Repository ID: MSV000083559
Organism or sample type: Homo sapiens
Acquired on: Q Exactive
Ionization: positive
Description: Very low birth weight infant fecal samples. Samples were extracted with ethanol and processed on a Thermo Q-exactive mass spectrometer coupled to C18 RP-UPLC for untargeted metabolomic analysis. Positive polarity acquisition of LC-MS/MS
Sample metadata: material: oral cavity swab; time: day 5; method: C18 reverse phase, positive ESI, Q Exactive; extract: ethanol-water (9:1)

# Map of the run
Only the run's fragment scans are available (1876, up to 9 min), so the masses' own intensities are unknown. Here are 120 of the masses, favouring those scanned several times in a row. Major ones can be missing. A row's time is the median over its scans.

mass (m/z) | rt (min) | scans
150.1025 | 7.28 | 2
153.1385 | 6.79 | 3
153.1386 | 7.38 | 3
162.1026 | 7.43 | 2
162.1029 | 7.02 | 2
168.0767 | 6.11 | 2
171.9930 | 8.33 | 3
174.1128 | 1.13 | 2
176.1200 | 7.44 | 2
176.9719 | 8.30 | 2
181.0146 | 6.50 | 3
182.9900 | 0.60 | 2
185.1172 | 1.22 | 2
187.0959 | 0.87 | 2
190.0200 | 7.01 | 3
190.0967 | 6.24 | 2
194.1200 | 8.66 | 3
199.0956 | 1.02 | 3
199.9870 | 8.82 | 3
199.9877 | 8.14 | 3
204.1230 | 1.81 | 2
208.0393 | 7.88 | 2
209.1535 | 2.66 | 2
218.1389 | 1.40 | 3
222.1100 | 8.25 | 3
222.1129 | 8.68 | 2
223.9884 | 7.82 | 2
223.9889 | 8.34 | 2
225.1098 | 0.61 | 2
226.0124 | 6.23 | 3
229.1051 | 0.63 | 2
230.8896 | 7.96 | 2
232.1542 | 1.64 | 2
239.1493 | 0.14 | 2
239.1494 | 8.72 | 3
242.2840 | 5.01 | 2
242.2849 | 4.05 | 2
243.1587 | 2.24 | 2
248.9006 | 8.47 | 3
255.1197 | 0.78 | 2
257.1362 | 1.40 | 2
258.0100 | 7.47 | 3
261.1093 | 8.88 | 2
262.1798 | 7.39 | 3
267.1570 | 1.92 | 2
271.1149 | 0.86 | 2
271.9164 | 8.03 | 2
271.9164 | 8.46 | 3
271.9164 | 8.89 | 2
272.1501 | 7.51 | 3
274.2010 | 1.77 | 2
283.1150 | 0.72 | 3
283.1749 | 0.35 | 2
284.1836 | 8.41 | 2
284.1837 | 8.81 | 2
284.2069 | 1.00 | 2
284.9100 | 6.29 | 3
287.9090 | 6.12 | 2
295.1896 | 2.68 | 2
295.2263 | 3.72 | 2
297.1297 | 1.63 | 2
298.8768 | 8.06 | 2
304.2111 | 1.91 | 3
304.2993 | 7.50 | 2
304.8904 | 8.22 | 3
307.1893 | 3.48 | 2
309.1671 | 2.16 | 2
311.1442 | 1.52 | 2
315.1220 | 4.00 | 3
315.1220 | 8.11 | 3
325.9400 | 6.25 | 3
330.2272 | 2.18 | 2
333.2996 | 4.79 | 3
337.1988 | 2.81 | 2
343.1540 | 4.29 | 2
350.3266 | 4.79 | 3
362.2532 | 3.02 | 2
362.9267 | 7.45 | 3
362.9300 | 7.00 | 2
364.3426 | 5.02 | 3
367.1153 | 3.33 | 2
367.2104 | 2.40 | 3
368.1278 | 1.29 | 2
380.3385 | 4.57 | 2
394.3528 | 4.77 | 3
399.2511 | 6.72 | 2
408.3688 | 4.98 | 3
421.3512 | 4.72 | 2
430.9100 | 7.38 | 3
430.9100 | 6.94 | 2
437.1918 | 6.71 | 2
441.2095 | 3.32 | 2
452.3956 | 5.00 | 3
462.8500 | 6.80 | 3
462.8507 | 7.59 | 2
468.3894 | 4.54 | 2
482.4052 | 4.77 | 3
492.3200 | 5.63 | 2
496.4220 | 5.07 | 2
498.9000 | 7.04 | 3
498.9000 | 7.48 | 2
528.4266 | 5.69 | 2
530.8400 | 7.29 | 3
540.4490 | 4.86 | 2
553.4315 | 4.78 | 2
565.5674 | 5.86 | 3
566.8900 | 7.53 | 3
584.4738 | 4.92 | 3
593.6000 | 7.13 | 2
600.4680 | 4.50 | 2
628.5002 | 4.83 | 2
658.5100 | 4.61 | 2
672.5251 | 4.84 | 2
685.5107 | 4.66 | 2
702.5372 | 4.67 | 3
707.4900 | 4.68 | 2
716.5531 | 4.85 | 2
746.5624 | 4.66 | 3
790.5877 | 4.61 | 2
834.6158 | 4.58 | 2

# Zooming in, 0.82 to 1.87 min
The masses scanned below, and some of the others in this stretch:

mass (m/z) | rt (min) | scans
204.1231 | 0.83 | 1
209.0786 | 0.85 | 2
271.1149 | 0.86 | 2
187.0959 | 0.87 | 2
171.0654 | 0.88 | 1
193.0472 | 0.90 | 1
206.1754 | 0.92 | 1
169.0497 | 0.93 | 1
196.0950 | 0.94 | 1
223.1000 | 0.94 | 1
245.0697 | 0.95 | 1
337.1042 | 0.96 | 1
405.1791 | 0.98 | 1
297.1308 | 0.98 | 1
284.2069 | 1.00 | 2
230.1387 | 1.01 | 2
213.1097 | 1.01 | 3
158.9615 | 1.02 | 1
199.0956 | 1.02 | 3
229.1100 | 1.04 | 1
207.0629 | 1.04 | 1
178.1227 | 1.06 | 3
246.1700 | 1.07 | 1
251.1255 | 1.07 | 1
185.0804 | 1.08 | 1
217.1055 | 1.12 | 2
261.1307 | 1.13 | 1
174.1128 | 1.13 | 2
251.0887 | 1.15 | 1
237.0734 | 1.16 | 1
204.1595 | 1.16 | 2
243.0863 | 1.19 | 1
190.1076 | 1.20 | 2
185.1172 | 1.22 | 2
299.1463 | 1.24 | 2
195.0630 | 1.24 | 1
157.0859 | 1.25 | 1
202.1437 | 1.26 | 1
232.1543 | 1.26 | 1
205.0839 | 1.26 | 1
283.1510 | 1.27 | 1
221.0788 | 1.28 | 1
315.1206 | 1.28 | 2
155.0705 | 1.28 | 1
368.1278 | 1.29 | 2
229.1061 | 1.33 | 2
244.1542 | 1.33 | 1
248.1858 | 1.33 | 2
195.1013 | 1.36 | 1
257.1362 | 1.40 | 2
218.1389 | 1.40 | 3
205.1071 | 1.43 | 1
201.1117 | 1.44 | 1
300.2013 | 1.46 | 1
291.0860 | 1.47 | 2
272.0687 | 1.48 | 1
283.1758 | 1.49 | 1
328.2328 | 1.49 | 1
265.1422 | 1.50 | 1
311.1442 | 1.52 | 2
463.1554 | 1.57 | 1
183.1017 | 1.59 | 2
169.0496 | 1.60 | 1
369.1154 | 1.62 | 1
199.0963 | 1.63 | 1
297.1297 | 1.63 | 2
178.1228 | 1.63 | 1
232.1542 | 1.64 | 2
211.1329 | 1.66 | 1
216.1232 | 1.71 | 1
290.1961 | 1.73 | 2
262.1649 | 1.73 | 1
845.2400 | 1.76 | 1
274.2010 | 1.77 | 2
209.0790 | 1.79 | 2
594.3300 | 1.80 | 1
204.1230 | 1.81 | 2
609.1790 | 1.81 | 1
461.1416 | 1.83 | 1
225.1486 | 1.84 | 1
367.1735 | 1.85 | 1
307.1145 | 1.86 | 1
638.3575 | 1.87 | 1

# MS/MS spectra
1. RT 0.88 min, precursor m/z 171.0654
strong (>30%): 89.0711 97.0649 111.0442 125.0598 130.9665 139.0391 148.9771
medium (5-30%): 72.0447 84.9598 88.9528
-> Ion C8H11O4+, likely [M+H]+ of C8H10O4; structure open. Confidence 0.96.
Assigned peaks:
- 97.0649 C6H9O+ (loss of C2H2O3)
- 111.0442 C6H7O2+ (loss of C2H4O2)
- 125.0598 C7H9O2+ (loss of CH2O2)
- 139.0391 C7H7O3+ (loss of CH4O)

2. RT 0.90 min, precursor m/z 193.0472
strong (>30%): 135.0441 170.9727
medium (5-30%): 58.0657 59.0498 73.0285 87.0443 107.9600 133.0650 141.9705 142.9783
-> Comes out with scan 1, and together they fit one molecule, C8H10O4, as [M+H]+ there and [M+Na]+ here. That would make the ion C8H10NaO4+.
Assigned peaks:
- 59.0498 C3H7O+
- 73.0285 C3H5O2+
- 87.0443 C4H7O2+
- 135.0441 C8H7O2+

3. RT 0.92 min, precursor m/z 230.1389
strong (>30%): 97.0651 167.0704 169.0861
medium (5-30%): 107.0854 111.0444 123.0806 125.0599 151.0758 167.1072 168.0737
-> Ion C11H20NO4+, likely [M+NH4]+ of C11H16O4; structure open. Confidence 0.94.
Assigned peaks:
- 97.0651 C6H9O+
- 107.0854 C8H11+
- 111.0444 C6H7O2+
- 123.0806 C8H11O+
- 125.0599 C7H9O2+
- 151.0758 C9H11O2+
- 167.0704 C9H11O3+
- 167.1072 C10H15O2+ (loss of CH5NO2)
- 169.0861 C9H13O3+ (loss of C2H7NO)

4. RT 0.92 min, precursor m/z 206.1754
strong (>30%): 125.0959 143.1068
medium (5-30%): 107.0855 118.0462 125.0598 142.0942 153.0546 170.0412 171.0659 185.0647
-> Ion C10H24NO3+, likely [M+NH4]+ of C10H20O3; structure open. Some main peaks are unassigned, so the spectrum may be mixed.

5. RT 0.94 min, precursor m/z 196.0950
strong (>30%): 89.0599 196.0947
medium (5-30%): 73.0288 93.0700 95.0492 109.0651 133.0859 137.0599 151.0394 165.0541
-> Ion formula probably C8H15NNaO3+. Another ion of the same compound would help confirm this. Confidence 0.83.
Assigned peaks:
- 73.0288 C3H5O2+
- 89.0599 C4H9O2+
- 93.0700 C7H9+
- 95.0492 C6H7O+
- 109.0651 C7H9O+
- 133.0859 C6H13O3+ (loss of C2H2NNa)
- 137.0599 C8H9O2+
- 196.0947 C8H15NNaO3+ (precursor)

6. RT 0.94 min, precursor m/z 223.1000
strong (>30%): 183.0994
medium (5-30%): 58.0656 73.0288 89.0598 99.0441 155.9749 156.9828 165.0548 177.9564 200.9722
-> Reads as iron adduct ion (FeC8H23O3+). A better scan would help confirm this. Confidence 0.88.

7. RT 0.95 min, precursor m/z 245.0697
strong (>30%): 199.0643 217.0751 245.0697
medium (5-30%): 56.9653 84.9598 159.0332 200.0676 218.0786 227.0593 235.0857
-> Likely metal adduct ion. Confidence 0.85.

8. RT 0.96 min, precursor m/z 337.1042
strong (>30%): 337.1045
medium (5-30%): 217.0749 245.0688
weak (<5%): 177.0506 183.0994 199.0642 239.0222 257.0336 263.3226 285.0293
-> Ion formula probably C18H18NaO5+. A better scan would help confirm this.

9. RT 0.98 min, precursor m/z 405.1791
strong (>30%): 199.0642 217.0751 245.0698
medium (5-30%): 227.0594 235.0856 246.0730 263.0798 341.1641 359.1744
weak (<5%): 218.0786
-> Tentative formulas, best first: C17H30N2O7P+, score 0.10. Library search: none.

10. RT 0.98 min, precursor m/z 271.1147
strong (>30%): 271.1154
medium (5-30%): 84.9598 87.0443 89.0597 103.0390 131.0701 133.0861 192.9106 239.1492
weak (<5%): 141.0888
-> Ion formula probably C11H20NaO6+. Confidence 0.51.
Assigned peaks:
- 87.0443 C4H7O2+
- 89.0597 C4H9O2+
- 103.0390 C4H7O3+
- 131.0701 C6H11O3+
- 133.0861 C6H13O3+
- 141.0888 C6H14NaO2+
- 271.1154 C11H20NaO6+ (precursor)

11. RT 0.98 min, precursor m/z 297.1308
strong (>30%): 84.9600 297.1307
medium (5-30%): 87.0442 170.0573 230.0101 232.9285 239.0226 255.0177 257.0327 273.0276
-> Ion formula probably C13H22NaO6+. Another ion of the same compound would help confirm this.

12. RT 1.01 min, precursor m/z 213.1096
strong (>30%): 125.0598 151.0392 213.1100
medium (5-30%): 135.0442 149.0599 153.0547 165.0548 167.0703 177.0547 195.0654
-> Ion formula probably C9H18NaO4+. This spectrum alone may not be enough to confirm it. Some main peaks are unassigned, so the spectrum may be mixed.

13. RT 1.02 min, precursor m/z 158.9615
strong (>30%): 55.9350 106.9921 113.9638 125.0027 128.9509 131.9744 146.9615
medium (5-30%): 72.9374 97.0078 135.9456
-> Likely salt cluster ion. Confidence 0.80.

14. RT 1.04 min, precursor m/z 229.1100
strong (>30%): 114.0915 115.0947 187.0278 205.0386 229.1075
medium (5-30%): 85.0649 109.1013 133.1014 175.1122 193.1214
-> Fragments with one fitting formula: 133.1014 C10H13+, 109.1013 C8H13+. No confident formula. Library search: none.

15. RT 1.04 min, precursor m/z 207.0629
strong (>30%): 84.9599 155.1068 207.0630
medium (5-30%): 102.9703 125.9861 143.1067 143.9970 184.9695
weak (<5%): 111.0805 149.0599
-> Ion formula probably C9H12NaO4+. Another ion of the same compound would help confirm this. Some main peaks are unassigned, so the spectrum may be mixed.

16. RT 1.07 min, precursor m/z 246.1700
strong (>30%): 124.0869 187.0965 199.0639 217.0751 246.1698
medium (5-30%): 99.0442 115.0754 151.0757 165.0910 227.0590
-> Ion C12H24NO4+, likely [M]+ of C12H24NO4; structure open. Confidence 0.76.
Assigned peaks:
- 99.0442 C5H7O2+
- 115.0754 C6H11O2+
- 151.0757 C9H11O2+
- 165.0910 C10H13O2+
- 187.0965 C9H15O4+ (loss of C3H9N)
- 246.1698 C12H24NO4+ (precursor)
Ranked candidates for C12H24NO4 [M]+:
- 2-(6-carboxyhexanoyloxy)ethyl-trimethylazanium, C[N+](C)(C)CCOC(=O)CCCCCC(=O)O (in silico) (0.12)
- none of these (0.88)

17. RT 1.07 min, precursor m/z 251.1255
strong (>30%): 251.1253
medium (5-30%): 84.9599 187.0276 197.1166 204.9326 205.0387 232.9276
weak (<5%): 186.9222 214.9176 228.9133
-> Ion formula probably C12H20NaO4+.

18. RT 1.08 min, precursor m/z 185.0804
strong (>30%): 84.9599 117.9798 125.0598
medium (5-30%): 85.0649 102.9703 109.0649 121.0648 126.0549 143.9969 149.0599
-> Ion C9H13O4+, likely [M+H]+ of C9H12O4; structure open. Some main peaks are unassigned, so the spectrum may be mixed.

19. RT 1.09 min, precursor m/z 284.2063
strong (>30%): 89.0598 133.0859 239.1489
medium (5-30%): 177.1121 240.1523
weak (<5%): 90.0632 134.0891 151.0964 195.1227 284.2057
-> [M+NH4]+ of C12H26O6; best candidate, uncertain: 3,6,9,12,15-Pentaoxaheptadecan-1-ol, CCOCCOCCOCCOCCOCCO. Confidence 0.55. Class: Organooxygen compounds.
Assigned peaks:
- 89.0598 C4H9O2+
- 133.0859 C6H13O3+
- 151.0964 C6H15O4+
- 195.1227 C8H19O5+ (loss of C4H11NO)
- 239.1489 C10H23O6+ (loss of C2H7N)
- 284.2057 C12H30NO6+ (precursor)
Ranked candidates for C12H26O6 [M+NH4]+:
- 3,6,9,12,15-Pentaoxaheptadecan-1-ol, CCOCCOCCOCCOCCOCCO (0.55)
- none of these (0.45)

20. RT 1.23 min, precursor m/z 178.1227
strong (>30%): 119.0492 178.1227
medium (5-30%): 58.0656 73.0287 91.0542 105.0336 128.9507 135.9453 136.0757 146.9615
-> The ion is C11H16NO+. Confidence 1.00.
Assigned peaks:
- 58.0656 C3H8N+
- 91.0542 C7H7+ (loss of C4H9NO)
- 105.0336 C7H5O+ (loss of C4H11N)
- 119.0492 C8H7O+ (loss of C3H9N)
- 136.0757 C8H10NO+ (loss of C3H6)
- 178.1227 C11H16NO+ (precursor)
Ranked candidates:
- Deterenol, CC(C)NCC(O)c1ccc(O)cc1 as [M+H-H2O]+ (0.16)
- trimethyl(phenacyl)azanium, C[N+](C)(C)CC(=O)c1ccccc1 as [M]+ (0.09)
- none of these (0.75)

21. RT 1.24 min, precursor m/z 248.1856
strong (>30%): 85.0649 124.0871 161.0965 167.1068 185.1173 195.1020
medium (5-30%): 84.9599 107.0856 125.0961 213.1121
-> Ion C12H26NO4+, likely [M+NH4]+ of C12H22O4; structure open. Confidence 0.90.
Assigned peaks:
- 85.0649 C5H9O+
- 107.0856 C8H11+
- 125.0961 C8H13O+
- 167.1068 C10H15O2+
- 185.1173 C10H17O3+

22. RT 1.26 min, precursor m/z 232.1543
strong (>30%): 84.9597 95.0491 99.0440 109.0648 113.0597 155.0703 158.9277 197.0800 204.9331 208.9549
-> Ion C11H22NO4+, likely [M+NH4]+ of C11H18O4; structure open. Confidence 0.90.
Assigned peaks:
- 95.0491 C6H7O+
- 99.0440 C5H7O2+
- 109.0648 C7H9O+
- 113.0597 C6H9O2+
- 155.0703 C8H11O3+

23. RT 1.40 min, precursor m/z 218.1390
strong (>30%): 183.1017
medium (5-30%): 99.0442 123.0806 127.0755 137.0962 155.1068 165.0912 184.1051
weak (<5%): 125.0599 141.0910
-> Ion C10H20NO4+, likely [M+NH4]+ of C10H16O4; structure open. Confidence 0.99.
Assigned peaks:
- 99.0442 C5H7O2+
- 123.0806 C8H11O+
- 127.0755 C7H11O2+ (loss of C3H9NO2)
- 137.0962 C9H13O+
- 141.0910 C8H13O2+ (loss of C2H7NO2)
- 155.1068 C9H15O2+ (loss of CH5NO2)
- 165.0912 C10H13O2+ (loss of 2 H2O + NH3)
- 183.1017 C10H15O3+ (loss of H2O + NH3)
Ranked candidates for C10H16O4 [M+NH4]+:
- 6,9-dioxo-decanoic acid, CC(=O)CCC(=O)CCCCC(=O)O (0.18)
- none of these (0.82)

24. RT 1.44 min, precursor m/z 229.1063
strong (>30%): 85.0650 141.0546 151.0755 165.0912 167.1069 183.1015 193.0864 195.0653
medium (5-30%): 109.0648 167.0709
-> Ion C11H17O5+, likely [M+H]+ of C11H16O5; structure open. Confidence 0.82.
Assigned peaks:
- 85.0650 C5H9O+
- 109.0648 C7H9O+
- 141.0546 C7H9O3+ (loss of C4H8O2)
- 151.0755 C9H11O2+ (loss of C2H6O3)
- 165.0912 C10H13O2+ (loss of CH2O2 + H2O)
- 167.0709 C9H11O3+ (loss of C2H6O2)
- 167.1069 C10H15O2+ (loss of CH2O3)
- 183.1015 C10H15O3+ (loss of CH2O2)
- 193.0864 C11H13O3+ (loss of 2 H2O)
- 195.0653 C10H11O4+

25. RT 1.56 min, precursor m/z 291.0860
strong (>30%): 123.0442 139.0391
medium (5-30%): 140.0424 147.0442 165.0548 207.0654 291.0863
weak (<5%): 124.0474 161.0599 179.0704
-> [M+H]+, C15H14O6, Oc1cc(O)c2c(c1)OC(c1ccc(O)c(O)c1)C(O)C2, epicatechin [level 2] The spectrum does not separate it from 3`,4,4`,5,7-Pentahydroxyflavan (Oc1cc(O)c2c(c1)OC(c1ccc(O)c(O)c1)CC2O).
Assigned peaks:
- 123.0442 C7H7O2+
- 139.0391 C7H7O3+
- 147.0442 C9H7O2+
- 161.0599 C10H9O2+
- 165.0548 C9H9O3+
- 179.0704 C10H11O3+
- 207.0654 C11H11O4+ (loss of C4H4O2)
- 291.0863 C15H15O6+ (precursor)

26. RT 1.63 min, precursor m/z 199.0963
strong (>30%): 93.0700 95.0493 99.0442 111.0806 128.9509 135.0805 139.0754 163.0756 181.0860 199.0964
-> The ion is C10H15O4+. Confidence 0.99.
Assigned peaks:
- 93.0700 C7H9+
- 95.0493 C6H7O+
- 99.0442 C5H7O2+
- 111.0806 C7H11O+ (loss of C3H4O3)
- 135.0805 C9H11O+ (loss of CH2O2 + H2O)
- 139.0754 C8H11O2+ (loss of C2H4O2)
- 163.0756 C10H11O2+ (loss of 2 H2O)
- 181.0860 C10H13O3+ (loss of H2O)
- 199.0964 C10H15O4+ (precursor)

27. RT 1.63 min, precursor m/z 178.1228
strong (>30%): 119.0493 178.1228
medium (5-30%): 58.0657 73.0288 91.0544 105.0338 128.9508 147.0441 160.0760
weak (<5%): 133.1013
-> The ion is C11H16NO+. Confidence 1.00.
Assigned peaks:
- 58.0657 C3H8N+
- 91.0544 C7H7+ (loss of C4H9NO)
- 105.0338 C7H5O+ (loss of C4H11N)
- 119.0493 C8H7O+ (loss of C3H9N)
- 133.1013 C10H13+ (loss of CH3NO)
- 178.1228 C11H16NO+ (precursor)
Ranked candidates for C11H16NO [M]+:
- (2-formylphenyl)methyl-trimethylazanium, C[N+](C)(C)Cc1ccccc1C=O (0.16)
- trimethyl(phenacyl)azanium, C[N+](C)(C)CC(=O)c1ccccc1 (0.09)
- (3-formylphenyl)methyl-trimethylazanium, C[N+](C)(C)Cc1cccc(C=O)c1 (0.06)
- none of these (0.69)

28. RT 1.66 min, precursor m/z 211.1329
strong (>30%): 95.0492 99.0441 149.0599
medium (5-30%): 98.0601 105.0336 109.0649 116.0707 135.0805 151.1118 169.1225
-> The ion is C12H19O3+. Confidence 1.00.
Assigned peaks:
- 95.0492 C6H7O+
- 99.0441 C5H7O2+
- 105.0336 C7H5O+
- 109.0649 C7H9O+
- 135.0805 C9H11O+ (loss of C3H8O2)
- 149.0599 C9H9O2+
- 151.1118 C10H15O+ (loss of C2H4O2)
- 169.1225 C10H17O2+ (loss of C2H2O)

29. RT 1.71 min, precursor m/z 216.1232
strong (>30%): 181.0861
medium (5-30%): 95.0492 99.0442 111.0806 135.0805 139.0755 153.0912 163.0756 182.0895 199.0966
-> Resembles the [M+CH3CN+H]+ spectrum of methyl 3,4,5-trihydroxycyclohexene-1-carboxylate (COC(=O)C1=CC(O)C(O)C(O)C1, m/z 230.1023); the precursor differs by +H2 -O. 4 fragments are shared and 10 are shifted. So [M+CH3CN+H]+ of C8H14O4. The scaffold is a hypothesis.
Assigned peaks:
- 111.0806 C7H11O+
- 135.0805 C9H11O+
- 139.0755 C8H11O2+ (loss of C2H7NO2)
- 153.0912 C9H13O2+ (loss of CH5NO2)
- 163.0756 C10H11O2+ (loss of 2 H2O + NH3)
- 181.0861 C10H13O3+ (loss of H2O + NH3)
- 199.0966 C10H15O4+ (loss of NH3)

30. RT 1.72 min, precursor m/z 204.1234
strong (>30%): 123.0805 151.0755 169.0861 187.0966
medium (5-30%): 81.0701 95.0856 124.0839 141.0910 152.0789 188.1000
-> The ion is C9H18NO4+. Confidence 1.00.
Assigned peaks:
- 81.0701 C6H9+
- 95.0856 C7H11+
- 123.0805 C8H11O+
- 141.0910 C8H13O2+ (loss of CH5NO2)
- 151.0755 C9H11O2+ (loss of 2 H2O + NH3)
- 169.0861 C9H13O3+ (loss of H2O + NH3)
- 187.0966 C9H15O4+ (loss of NH3)

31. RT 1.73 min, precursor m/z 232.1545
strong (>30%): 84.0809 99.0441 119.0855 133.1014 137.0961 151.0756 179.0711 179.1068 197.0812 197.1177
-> The ion is C11H22NO4+. Confidence 0.94.
Assigned peaks:
- 99.0441 C5H7O2+
- 119.0855 C9H11+
- 133.1014 C10H13+
- 137.0961 C9H13O+
- 151.0756 C9H11O2+
- 179.1068 C11H15O2+ (loss of 2 H2O + NH3)
- 197.1177 C11H17O3+ (loss of H2O + NH3)

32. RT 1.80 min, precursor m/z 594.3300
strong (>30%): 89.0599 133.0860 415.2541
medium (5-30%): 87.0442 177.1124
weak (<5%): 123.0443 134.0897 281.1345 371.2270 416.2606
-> Ion C24H52NO15+, likely [M+NH4]+ of C24H48O15; structure open. Confidence 0.99. Class: Organooxygen compounds.
Assigned peaks:
- 87.0442 C4H7O2+
- 89.0599 C4H9O2+
- 133.0860 C6H13O3+
- 177.1124 C8H17O4+
- 415.2541 C18H39O10+
Ranked candidates for C24H48O15 [M+NH4]+:
- OCCOCCOCCOCCOCCOCCOCCOCCOCCOC1OC(CO)C(O)C(O)C1O (in silico) (0.21)
- none of these (0.79)

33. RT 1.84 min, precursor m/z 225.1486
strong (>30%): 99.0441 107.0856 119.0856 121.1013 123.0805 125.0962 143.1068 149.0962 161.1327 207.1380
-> The ion is C13H21O3+. Confidence 1.00.
Assigned peaks:
- 99.0441 C5H7O2+
- 107.0856 C8H11+
- 119.0856 C9H11+
- 121.1013 C9H13+
- 123.0805 C8H11O+
- 125.0962 C8H13O+
- 143.1068 C8H15O2+ (loss of C5H6O)
- 149.0962 C10H13O+ (loss of C3H8O2)
- 161.1327 C12H17+ (loss of CH2O2 + H2O)
- 207.1380 C13H19O2+ (loss of H2O)

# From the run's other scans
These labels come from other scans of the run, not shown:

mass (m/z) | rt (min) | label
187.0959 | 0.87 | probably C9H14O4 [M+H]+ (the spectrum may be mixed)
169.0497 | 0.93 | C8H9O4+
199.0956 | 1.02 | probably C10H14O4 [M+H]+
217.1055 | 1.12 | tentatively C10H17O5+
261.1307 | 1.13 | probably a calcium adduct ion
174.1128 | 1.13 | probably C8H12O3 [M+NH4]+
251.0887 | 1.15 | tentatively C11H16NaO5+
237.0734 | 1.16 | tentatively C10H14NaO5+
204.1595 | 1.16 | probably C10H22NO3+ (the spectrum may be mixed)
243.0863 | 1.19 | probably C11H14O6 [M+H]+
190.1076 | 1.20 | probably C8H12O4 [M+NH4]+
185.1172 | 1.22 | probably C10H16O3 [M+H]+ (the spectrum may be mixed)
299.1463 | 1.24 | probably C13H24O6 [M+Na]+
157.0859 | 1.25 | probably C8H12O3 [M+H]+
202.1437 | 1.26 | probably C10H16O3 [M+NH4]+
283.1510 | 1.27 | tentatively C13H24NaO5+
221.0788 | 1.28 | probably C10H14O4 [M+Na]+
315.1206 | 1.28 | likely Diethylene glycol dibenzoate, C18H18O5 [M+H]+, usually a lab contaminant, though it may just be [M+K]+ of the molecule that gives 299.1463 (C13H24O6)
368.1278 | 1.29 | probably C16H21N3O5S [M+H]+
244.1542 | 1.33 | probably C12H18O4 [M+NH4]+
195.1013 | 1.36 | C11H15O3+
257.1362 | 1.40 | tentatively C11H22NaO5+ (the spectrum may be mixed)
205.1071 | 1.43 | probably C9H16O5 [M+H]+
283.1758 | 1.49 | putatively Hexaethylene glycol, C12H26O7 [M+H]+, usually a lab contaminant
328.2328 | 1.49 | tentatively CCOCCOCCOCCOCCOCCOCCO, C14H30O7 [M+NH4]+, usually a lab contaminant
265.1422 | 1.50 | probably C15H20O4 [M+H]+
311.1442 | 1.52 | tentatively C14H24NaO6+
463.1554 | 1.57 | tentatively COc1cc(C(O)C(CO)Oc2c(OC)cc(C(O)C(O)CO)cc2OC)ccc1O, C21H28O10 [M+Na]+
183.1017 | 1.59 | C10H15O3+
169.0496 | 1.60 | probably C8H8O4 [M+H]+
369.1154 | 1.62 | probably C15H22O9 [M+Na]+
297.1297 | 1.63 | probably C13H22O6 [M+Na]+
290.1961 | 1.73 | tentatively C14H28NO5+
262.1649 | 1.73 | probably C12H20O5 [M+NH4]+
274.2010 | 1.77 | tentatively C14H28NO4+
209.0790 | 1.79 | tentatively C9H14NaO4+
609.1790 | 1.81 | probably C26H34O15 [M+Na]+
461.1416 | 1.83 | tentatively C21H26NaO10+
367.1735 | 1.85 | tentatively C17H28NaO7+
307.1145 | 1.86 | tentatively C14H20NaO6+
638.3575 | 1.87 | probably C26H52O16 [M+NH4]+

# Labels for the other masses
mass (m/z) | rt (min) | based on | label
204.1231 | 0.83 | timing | probably [M+NH4]+ of the molecule that gives 187.0959 (C9H14O4)
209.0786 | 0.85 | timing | probably [M+Na]+ of the molecule that gives 187.0959 (C9H14O4)
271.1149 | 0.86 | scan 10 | tentatively C11H20NaO6+
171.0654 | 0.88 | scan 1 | probably C8H10O4 [M+H]+
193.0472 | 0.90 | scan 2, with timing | probably [M+Na]+ of the molecule that gives 171.0654 (C8H10O4)
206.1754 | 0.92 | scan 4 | probably C10H20O3 [M+NH4]+ (the spectrum may be mixed)
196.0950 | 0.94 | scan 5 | tentatively C8H15NNaO3+
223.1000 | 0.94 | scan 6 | probably an iron adduct ion
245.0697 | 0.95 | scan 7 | probably a metal adduct ion
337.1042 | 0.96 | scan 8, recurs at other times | tentatively C18H18NaO5+ (perhaps background, or a peak's tail)
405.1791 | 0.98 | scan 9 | unknown
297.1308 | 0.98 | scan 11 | tentatively C13H22NaO6+
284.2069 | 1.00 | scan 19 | tentatively 3,6,9,12,15-Pentaoxaheptadecan-1-ol, C12H26O6 [M+NH4]+, usually a lab contaminant
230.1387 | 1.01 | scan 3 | probably C11H16O4 [M+NH4]+
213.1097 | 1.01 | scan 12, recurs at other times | tentatively C9H18NaO4+ (the spectrum may be mixed) (perhaps background, or a peak's tail)
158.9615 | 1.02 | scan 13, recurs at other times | probably a salt cluster ion (perhaps background, or a peak's tail)
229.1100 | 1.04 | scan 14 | unknown
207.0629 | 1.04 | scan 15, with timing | probably [M+Na]+ of the molecule that gives 185.0804 (C9H12O4)
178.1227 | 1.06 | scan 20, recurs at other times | C11H16NO+ (perhaps background, or a peak's tail)
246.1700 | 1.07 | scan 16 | probably C12H24NO4 [M]+
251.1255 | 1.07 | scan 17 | tentatively C12H20NaO4+
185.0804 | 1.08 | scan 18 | probably C9H12O4 [M+H]+ (the spectrum may be mixed)
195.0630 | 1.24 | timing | probably [M+Na]+ of the molecule that gives 190.1076 (C8H12O4)
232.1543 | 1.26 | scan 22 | probably C11H18O4 [M+NH4]+
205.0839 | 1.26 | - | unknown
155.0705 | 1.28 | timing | probably [M+H-H2O]+ of the molecule that gives 190.1076 (C8H12O4)
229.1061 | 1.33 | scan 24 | probably C11H16O5 [M+H]+
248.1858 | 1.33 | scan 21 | probably C12H22O4 [M+NH4]+
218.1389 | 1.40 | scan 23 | probably C10H16O4 [M+NH4]+
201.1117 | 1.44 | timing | probably [M+H]+ of the molecule that gives 218.1389 (C10H16O4)
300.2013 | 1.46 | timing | probably [M+NH4]+ of the molecule that gives 283.1758 (putatively Hexaethylene glycol), usually a lab contaminant
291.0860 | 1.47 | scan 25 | putatively epicatechin or an isomer, C15H14O6 [M+H]+
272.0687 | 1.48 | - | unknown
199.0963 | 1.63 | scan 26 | C10H15O4+
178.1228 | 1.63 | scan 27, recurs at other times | C11H16NO+ (perhaps background, or a peak's tail)
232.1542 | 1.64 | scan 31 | C11H22NO4+
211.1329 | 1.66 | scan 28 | C12H19O3+
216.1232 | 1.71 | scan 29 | probably C8H14O4 [M+CH3CN+H]+
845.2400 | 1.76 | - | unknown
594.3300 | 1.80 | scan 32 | probably C24H48O15 [M+NH4]+
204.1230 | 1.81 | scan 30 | C9H18NO4+
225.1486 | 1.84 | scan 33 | C13H21O3+

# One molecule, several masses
- At 0.87 min, 3 masses probably come from one molecule, C9H14O4: 187.0959 [M+H]+, 209.0786 [M+Na]+ and 204.1231 [M+NH4]+.
- At 0.88 min, 2 masses probably come from one molecule, C8H10O4: 171.0654 [M+H]+ and 193.0472 [M+Na]+.
- At 1.08 min, 2 masses probably come from one molecule, C9H12O4: 185.0804 [M+H]+ and 207.0629 [M+Na]+.
- At 1.20 min, 3 masses probably come from one molecule, C8H12O4: 190.1076 [M+NH4]+, 195.0630 [M+Na]+ and 155.0705 [M+H-H2O]+.
- At 1.40 min, 2 masses probably come from one molecule, C10H16O4: 218.1389 [M+NH4]+ and 201.1117 [M+H]+.
- At 1.49 min, 2 masses probably come from one molecule, putatively Hexaethylene glycol (C12H26O7), usually a lab contaminant: 283.1758 [M+H]+ and 300.2013 [M+NH4]+.